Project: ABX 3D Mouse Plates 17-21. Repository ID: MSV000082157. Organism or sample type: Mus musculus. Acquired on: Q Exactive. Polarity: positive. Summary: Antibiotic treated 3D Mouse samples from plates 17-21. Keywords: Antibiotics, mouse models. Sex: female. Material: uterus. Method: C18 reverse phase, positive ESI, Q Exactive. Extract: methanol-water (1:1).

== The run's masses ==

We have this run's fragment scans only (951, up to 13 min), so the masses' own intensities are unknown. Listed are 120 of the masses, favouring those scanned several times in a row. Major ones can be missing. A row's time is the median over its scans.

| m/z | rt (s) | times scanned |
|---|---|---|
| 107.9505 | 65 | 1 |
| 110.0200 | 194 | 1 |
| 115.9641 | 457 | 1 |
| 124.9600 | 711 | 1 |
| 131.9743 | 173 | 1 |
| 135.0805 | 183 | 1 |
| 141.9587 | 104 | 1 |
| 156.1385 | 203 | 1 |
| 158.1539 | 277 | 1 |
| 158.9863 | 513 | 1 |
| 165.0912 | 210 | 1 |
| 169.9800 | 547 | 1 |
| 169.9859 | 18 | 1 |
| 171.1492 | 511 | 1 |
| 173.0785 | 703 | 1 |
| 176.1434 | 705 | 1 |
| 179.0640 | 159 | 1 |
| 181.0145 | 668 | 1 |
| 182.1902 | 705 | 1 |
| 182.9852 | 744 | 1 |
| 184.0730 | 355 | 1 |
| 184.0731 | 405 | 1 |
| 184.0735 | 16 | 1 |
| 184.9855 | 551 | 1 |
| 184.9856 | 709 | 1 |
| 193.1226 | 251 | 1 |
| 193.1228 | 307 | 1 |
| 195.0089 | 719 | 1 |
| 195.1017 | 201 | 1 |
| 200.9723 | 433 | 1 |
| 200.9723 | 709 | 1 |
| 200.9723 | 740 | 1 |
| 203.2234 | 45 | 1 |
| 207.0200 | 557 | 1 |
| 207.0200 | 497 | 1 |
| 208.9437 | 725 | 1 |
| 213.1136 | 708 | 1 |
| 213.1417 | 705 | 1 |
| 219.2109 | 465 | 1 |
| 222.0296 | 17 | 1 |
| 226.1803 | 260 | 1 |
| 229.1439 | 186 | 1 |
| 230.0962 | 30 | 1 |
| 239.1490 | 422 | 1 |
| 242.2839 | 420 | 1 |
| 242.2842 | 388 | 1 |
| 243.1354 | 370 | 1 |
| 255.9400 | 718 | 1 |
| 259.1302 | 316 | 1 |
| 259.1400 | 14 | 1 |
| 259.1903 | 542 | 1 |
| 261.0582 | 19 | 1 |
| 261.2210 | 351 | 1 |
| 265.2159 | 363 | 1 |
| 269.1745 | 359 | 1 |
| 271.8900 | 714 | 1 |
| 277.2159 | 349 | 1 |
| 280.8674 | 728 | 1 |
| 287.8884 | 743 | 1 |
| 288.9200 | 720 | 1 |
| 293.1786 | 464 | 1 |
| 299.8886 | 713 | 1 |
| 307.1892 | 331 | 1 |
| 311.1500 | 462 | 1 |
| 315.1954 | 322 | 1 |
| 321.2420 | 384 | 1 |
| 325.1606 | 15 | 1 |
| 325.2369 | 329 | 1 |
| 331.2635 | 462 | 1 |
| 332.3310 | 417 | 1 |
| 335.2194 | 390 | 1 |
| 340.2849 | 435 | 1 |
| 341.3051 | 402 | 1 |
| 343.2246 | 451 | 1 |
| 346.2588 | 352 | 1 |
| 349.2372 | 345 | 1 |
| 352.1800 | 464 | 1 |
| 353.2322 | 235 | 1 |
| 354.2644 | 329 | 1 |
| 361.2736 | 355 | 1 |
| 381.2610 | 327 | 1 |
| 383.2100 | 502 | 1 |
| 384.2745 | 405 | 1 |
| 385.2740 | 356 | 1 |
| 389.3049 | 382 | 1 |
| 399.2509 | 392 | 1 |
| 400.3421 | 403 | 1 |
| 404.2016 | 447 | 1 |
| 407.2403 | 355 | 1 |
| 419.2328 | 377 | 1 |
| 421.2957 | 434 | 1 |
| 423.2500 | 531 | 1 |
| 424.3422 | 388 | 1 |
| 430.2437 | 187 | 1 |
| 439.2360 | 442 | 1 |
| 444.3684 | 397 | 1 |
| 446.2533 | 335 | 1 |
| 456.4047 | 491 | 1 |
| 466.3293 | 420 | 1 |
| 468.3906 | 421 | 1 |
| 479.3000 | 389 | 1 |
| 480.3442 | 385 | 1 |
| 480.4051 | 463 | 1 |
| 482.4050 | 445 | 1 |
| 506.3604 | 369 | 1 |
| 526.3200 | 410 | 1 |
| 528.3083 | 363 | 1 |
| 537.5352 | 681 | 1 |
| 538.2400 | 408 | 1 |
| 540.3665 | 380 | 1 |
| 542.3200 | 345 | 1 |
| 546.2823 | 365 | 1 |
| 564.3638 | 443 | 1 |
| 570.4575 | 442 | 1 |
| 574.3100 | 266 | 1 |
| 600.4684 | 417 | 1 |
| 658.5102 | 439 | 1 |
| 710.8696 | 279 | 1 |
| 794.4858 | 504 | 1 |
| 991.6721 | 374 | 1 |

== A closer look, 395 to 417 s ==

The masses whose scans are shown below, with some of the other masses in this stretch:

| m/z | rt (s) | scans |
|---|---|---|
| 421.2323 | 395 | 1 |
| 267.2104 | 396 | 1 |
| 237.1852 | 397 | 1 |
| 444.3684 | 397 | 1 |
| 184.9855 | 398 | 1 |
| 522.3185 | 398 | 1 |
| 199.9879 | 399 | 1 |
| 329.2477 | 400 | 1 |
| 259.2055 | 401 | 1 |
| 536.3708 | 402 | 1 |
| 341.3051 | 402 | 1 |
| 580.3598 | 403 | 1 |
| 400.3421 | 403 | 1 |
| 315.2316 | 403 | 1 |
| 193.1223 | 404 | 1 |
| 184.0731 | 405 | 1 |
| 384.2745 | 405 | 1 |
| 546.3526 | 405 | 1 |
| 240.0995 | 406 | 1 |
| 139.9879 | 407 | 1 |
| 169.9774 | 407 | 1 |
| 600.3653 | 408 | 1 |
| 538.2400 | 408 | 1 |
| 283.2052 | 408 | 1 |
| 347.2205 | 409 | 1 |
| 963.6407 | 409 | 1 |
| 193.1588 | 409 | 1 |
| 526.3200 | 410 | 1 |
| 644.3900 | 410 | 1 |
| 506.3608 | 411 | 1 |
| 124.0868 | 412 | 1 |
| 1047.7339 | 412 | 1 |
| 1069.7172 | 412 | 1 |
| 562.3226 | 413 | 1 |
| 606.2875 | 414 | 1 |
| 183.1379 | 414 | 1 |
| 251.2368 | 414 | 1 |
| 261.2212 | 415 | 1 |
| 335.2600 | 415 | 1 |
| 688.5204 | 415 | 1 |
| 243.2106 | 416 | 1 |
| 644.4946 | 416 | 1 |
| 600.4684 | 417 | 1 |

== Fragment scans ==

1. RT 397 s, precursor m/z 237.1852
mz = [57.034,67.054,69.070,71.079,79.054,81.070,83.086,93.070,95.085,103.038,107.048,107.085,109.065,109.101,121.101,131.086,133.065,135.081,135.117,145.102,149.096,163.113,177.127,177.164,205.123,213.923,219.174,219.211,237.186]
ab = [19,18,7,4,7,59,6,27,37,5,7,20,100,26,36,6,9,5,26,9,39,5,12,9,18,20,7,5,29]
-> C15H25O2+; most likely C15H24O2 as [M+H]+. No structure assigned. Confidence 0.82.
Peak assignments:
  m/z 57.034 C3H5O+ (loss of C12H20O)
  m/z 67.054 C5H7+ (loss of C10H18O2)
  m/z 69.070 C5H9+ (loss of C10H16O2)
  m/z 79.054 C6H7+ (loss of C9H18O2)
  m/z 81.070 C6H9+ (loss of C9H16O2)
  m/z 83.086 C6H11+ (loss of C9H14O2)
  m/z 93.070 C7H9+ (loss of C8H16O2)
  m/z 95.085 C7H11+ (loss of C8H14O2)
  m/z 107.048 C7H7O+ (loss of C8H18O)
  m/z 107.085 C8H11+ (loss of C7H14O2)
  m/z 109.065 C7H9O+ (loss of C8H16O)
  m/z 109.101 C8H13+ (loss of C7H12O2)
  m/z 121.101 C9H13+ (loss of C6H12O2)
  m/z 135.081 C9H11O+ (loss of C6H14O)
  m/z 135.117 C10H15+ (loss of C5H10O2)
  m/z 149.096 C10H13O+ (loss of C5H12O)
  m/z 177.127 C12H17O+ (loss of C3H8O)
  m/z 177.164 C13H21+ (loss of C2H4O2)
  m/z 219.174 C15H23O+ (loss of H2O)
  m/z 237.186 precursor

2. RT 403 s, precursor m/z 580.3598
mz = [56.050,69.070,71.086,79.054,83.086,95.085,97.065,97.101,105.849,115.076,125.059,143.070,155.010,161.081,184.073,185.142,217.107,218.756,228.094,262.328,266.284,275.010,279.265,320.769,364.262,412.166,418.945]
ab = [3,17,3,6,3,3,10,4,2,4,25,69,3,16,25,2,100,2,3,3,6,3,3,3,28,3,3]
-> Ion formula probably C28H55NO9P+.
Peak assignments:
  m/z 69.070 C5H9+
  m/z 79.054 C6H7+
  m/z 97.065 C6H9O+
  m/z 97.101 C7H13+
  m/z 115.076 C6H11O2+
  m/z 125.059 C7H9O2+
  m/z 143.070 C7H11O3+
  m/z 161.081 C7H13O4+
  m/z 184.073 C5H15NO4P+
  m/z 217.107 C10H17O5+
  m/z 266.284 C18H36N+
  m/z 364.262 C18H39NO4P+

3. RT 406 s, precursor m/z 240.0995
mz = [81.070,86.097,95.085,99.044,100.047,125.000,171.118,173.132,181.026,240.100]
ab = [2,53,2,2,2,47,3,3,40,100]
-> [M]+ of C8H19NO5P; a weak lead is C[N+](C)(C)CCOP(=O)(O)OCCC=O or something close to it. Confidence 0.50. Likely class: Organic phosphoric acids and derivatives.
Peak assignments:
  m/z 86.097 C5H12N+ (loss of C3H7O5P)
  m/z 95.085 C7H11+
  m/z 99.044 C5H7O2+
  m/z 125.000 C2H6O4P+ (loss of C6H13NO)
  m/z 181.026 C5H10O5P+ (loss of C3H9N)
  m/z 240.100 precursor

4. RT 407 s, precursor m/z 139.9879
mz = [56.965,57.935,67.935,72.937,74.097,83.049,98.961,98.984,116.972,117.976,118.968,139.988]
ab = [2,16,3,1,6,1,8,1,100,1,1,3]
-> Reads as inorganic or metal-containing ion. A better scan would help confirm this. Confidence 0.78.

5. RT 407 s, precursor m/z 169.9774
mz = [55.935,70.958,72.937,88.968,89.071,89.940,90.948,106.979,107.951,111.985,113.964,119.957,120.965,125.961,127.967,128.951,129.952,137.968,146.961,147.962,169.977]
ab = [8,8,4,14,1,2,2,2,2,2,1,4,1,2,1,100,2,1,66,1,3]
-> Reads as inorganic or metal-containing ion. Confidence 0.80.

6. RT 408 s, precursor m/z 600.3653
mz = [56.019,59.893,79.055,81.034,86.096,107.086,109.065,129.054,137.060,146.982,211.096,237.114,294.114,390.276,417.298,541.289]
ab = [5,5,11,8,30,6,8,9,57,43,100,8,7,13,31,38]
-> Ion formula probably C29H56NNaO8P+. Another ion of the same compound would help confirm this. Confidence 0.61.
Peak assignments:
  m/z 79.055 C6H7+
  m/z 81.034 C5H5O+
  m/z 86.096 C5H12N+
  m/z 107.086 C8H11+
  m/z 109.065 C7H9O+
  m/z 129.054 C6H9O3+
  m/z 137.060 C8H9O2+
  m/z 146.982 C2H5NaO4P+
  m/z 211.096 C11H15O4+
  m/z 541.289 C26H47NaO8P+ (loss of C3H9N)

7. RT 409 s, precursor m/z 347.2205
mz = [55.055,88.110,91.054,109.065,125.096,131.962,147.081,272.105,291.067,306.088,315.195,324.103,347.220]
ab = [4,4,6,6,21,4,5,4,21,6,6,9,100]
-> Ion formula probably C19H32NaO4+. A better scan would help confirm this.

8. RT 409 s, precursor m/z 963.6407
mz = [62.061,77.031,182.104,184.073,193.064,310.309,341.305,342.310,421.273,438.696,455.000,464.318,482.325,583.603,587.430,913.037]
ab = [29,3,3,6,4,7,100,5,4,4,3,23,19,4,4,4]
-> Ion formula probably C46H97N2O14P2+. Confidence 0.89. Likely class: Glycerophospholipids.
Peak assignments:
  m/z 62.061 C2H8NO+
  m/z 184.073 C5H15NO4P+
  m/z 310.309 C20H40NO+
  m/z 341.305 C21H41O3+

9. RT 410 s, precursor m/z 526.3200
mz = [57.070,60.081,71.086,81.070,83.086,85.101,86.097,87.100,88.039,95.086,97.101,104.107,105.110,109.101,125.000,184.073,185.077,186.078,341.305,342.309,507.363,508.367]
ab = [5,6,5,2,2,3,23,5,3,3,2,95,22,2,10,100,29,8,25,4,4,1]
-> Fragments with one fitting formula: 104.107 C5H14NO+, 86.097 C5H12N+, 71.086 C5H11+, 60.081 C3H10N+, 57.070 C4H9+. Possible markers: 104.107 (choline). No formula scored well. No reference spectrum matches.

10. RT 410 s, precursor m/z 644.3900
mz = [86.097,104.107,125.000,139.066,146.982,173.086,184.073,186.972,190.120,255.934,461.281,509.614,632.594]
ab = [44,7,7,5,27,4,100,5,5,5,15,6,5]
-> Ion formula probably C31H60NNaO9P+. Confidence 0.74.
Peak assignments:
  m/z 86.097 C5H12N+
  m/z 104.107 C5H14NO+
  m/z 146.982 C2H5NaO4P+
  m/z 190.120 C10H17NNaO+

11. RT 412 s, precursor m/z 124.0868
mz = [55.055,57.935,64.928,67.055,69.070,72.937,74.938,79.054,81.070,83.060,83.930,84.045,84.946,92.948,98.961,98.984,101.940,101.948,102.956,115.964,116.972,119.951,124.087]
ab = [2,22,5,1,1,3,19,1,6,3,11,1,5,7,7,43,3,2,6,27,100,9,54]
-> Reads as inorganic or metal-containing ion. Confidence 0.80.

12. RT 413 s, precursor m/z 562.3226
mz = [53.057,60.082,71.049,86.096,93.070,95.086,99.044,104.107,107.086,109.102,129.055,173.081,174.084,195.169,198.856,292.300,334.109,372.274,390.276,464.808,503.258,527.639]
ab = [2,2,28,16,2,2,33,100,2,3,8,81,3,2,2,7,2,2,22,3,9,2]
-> Formula candidates: C27H48NO11+ 0.68. Under C27H48NO11+: assigned ions: 292.300 C20H38N+, 173.081 C8H13O4+, 129.055 C6H9O3+, 99.044 C5H7O2+, 71.049 C4H7O+. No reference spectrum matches.

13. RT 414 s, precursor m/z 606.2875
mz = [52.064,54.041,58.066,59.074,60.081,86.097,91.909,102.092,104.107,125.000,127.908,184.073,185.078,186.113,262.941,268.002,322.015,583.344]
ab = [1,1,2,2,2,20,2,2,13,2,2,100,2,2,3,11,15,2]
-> Fragments with one fitting formula: 104.107 C5H14NO+, 86.097 C5H12N+. No formula scored well. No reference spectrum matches.

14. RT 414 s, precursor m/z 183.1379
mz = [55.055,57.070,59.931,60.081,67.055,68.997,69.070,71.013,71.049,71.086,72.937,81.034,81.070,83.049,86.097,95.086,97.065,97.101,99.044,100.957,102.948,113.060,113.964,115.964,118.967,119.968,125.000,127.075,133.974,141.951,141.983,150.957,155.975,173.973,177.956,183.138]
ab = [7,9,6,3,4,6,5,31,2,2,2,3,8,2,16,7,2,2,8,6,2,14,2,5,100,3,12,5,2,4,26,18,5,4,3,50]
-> Fragments with one fitting formula: 113.060 C6H9O2+, 99.044 C5H7O2+, 95.086 C7H11+, 81.070 C6H9+, 71.013 C3H3O2+, 57.070 C4H9+, 55.055 C4H7+. No formula scored well. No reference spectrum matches.

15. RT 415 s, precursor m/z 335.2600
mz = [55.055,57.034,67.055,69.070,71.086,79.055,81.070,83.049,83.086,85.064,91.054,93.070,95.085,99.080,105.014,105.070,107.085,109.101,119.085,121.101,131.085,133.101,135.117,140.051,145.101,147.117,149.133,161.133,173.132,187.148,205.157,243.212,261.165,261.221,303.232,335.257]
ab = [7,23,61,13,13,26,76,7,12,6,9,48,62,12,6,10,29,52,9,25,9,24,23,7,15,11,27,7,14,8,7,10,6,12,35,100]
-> A weak lead: MG 18:3, C21H36O4, [M+H-H2O]+. Confidence 0.67.
Peak assignments:
  m/z 55.055 C4H7+
  m/z 57.034 C3H5O+
  m/z 67.055 C5H7+
  m/z 69.070 C5H9+
  m/z 71.086 C5H11+
  m/z 79.055 C6H7+
  m/z 81.070 C6H9+
  m/z 83.049 C5H7O+
  m/z 83.086 C6H11+
  m/z 85.064 C5H9O+
  m/z 91.054 C7H7+
  m/z 93.070 C7H9+
  m/z 95.085 C7H11+
  m/z 99.080 C6H11O+
  m/z 105.070 C8H9+
  m/z 107.085 C8H11+
  m/z 109.101 C8H13+
  m/z 119.085 C9H11+
  m/z 121.101 C9H13+
  m/z 131.085 C10H11+
  m/z 133.101 C10H13+
  m/z 135.117 C10H15+
  m/z 145.101 C11H13+ (loss of C10H22O3)
  m/z 147.117 C11H15+ (loss of C10H20O3)
  m/z 149.133 C11H17+ (loss of C10H18O3)
  m/z 161.133 C12H17+ (loss of C9H18O3)
  m/z 173.132 C13H17+ (loss of C8H18O3)
  m/z 187.148 C14H19+ (loss of C7H16O3)
  m/z 261.221 C18H29O+ (loss of C3H6O2)
  m/z 303.232 C20H31O2+ (loss of CH4O)
  m/z 335.257 precursor

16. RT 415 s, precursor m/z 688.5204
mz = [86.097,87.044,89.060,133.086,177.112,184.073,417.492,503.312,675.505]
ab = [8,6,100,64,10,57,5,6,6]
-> Fragments with one fitting formula: 133.086 C6H13O3+, 89.060 C4H9O2+, 87.044 C4H7O2+, 86.097 C5H12N+. Possible markers: 133.086 (polyethylene glycol unit), 89.060 (polyethylene glycol unit). No formula scored well. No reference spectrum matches.

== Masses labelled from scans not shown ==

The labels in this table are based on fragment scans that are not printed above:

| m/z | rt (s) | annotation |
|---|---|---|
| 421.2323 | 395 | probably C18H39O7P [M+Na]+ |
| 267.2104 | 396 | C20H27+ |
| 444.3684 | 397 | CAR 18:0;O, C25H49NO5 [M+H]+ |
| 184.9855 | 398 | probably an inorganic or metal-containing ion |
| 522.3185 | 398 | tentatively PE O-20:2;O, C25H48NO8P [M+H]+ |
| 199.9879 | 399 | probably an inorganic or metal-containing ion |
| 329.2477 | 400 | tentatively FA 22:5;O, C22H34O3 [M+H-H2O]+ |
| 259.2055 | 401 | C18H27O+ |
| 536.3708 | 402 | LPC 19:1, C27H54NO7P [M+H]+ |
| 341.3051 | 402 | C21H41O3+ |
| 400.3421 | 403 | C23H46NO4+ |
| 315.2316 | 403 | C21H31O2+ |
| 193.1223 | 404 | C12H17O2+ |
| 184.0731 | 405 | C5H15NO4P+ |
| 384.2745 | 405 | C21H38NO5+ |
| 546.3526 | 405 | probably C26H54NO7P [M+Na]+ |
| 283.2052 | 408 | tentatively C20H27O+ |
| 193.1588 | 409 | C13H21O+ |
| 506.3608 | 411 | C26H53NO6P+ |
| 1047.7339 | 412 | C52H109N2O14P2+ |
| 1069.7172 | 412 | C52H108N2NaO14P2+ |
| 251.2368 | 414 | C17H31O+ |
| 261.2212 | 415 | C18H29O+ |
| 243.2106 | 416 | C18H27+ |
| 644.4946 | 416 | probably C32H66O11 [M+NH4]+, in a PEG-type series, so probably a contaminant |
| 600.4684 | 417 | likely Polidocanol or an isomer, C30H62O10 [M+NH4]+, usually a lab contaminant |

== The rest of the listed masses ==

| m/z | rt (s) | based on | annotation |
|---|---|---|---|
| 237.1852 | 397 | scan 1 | probably C15H24O2 [M+H]+ |
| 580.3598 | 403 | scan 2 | tentatively C28H55NO9P+ |
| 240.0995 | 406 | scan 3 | tentatively C[N+](C)(C)CCOP(=O)(O)OCCC=O or an isomer, C8H19NO5P [M]+ |
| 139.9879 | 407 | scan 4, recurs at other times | probably an inorganic or metal-containing ion (perhaps background, or a peak's tail) |
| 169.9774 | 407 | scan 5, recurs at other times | probably an inorganic or metal-containing ion (perhaps background, or a peak's tail) |
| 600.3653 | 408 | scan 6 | tentatively C29H56NNaO8P+ |
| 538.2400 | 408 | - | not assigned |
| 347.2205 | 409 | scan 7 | tentatively C19H32NaO4+ |
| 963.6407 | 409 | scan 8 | tentatively C46H97N2O14P2+ |
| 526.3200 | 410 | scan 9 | not assigned |
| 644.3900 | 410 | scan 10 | tentatively C31H60NNaO9P+ |
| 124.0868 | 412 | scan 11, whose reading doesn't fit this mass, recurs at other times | not assigned (perhaps background, or a peak's tail) |
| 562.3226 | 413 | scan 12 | not assigned |
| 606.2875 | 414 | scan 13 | not assigned |
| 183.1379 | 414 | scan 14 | not assigned |
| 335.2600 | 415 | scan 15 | tentatively MG 18:3, C21H36O4 [M+H-H2O]+ |
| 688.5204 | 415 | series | likely an ethoxylated polymer, one of a series 44.026 Da apart in neutral mass |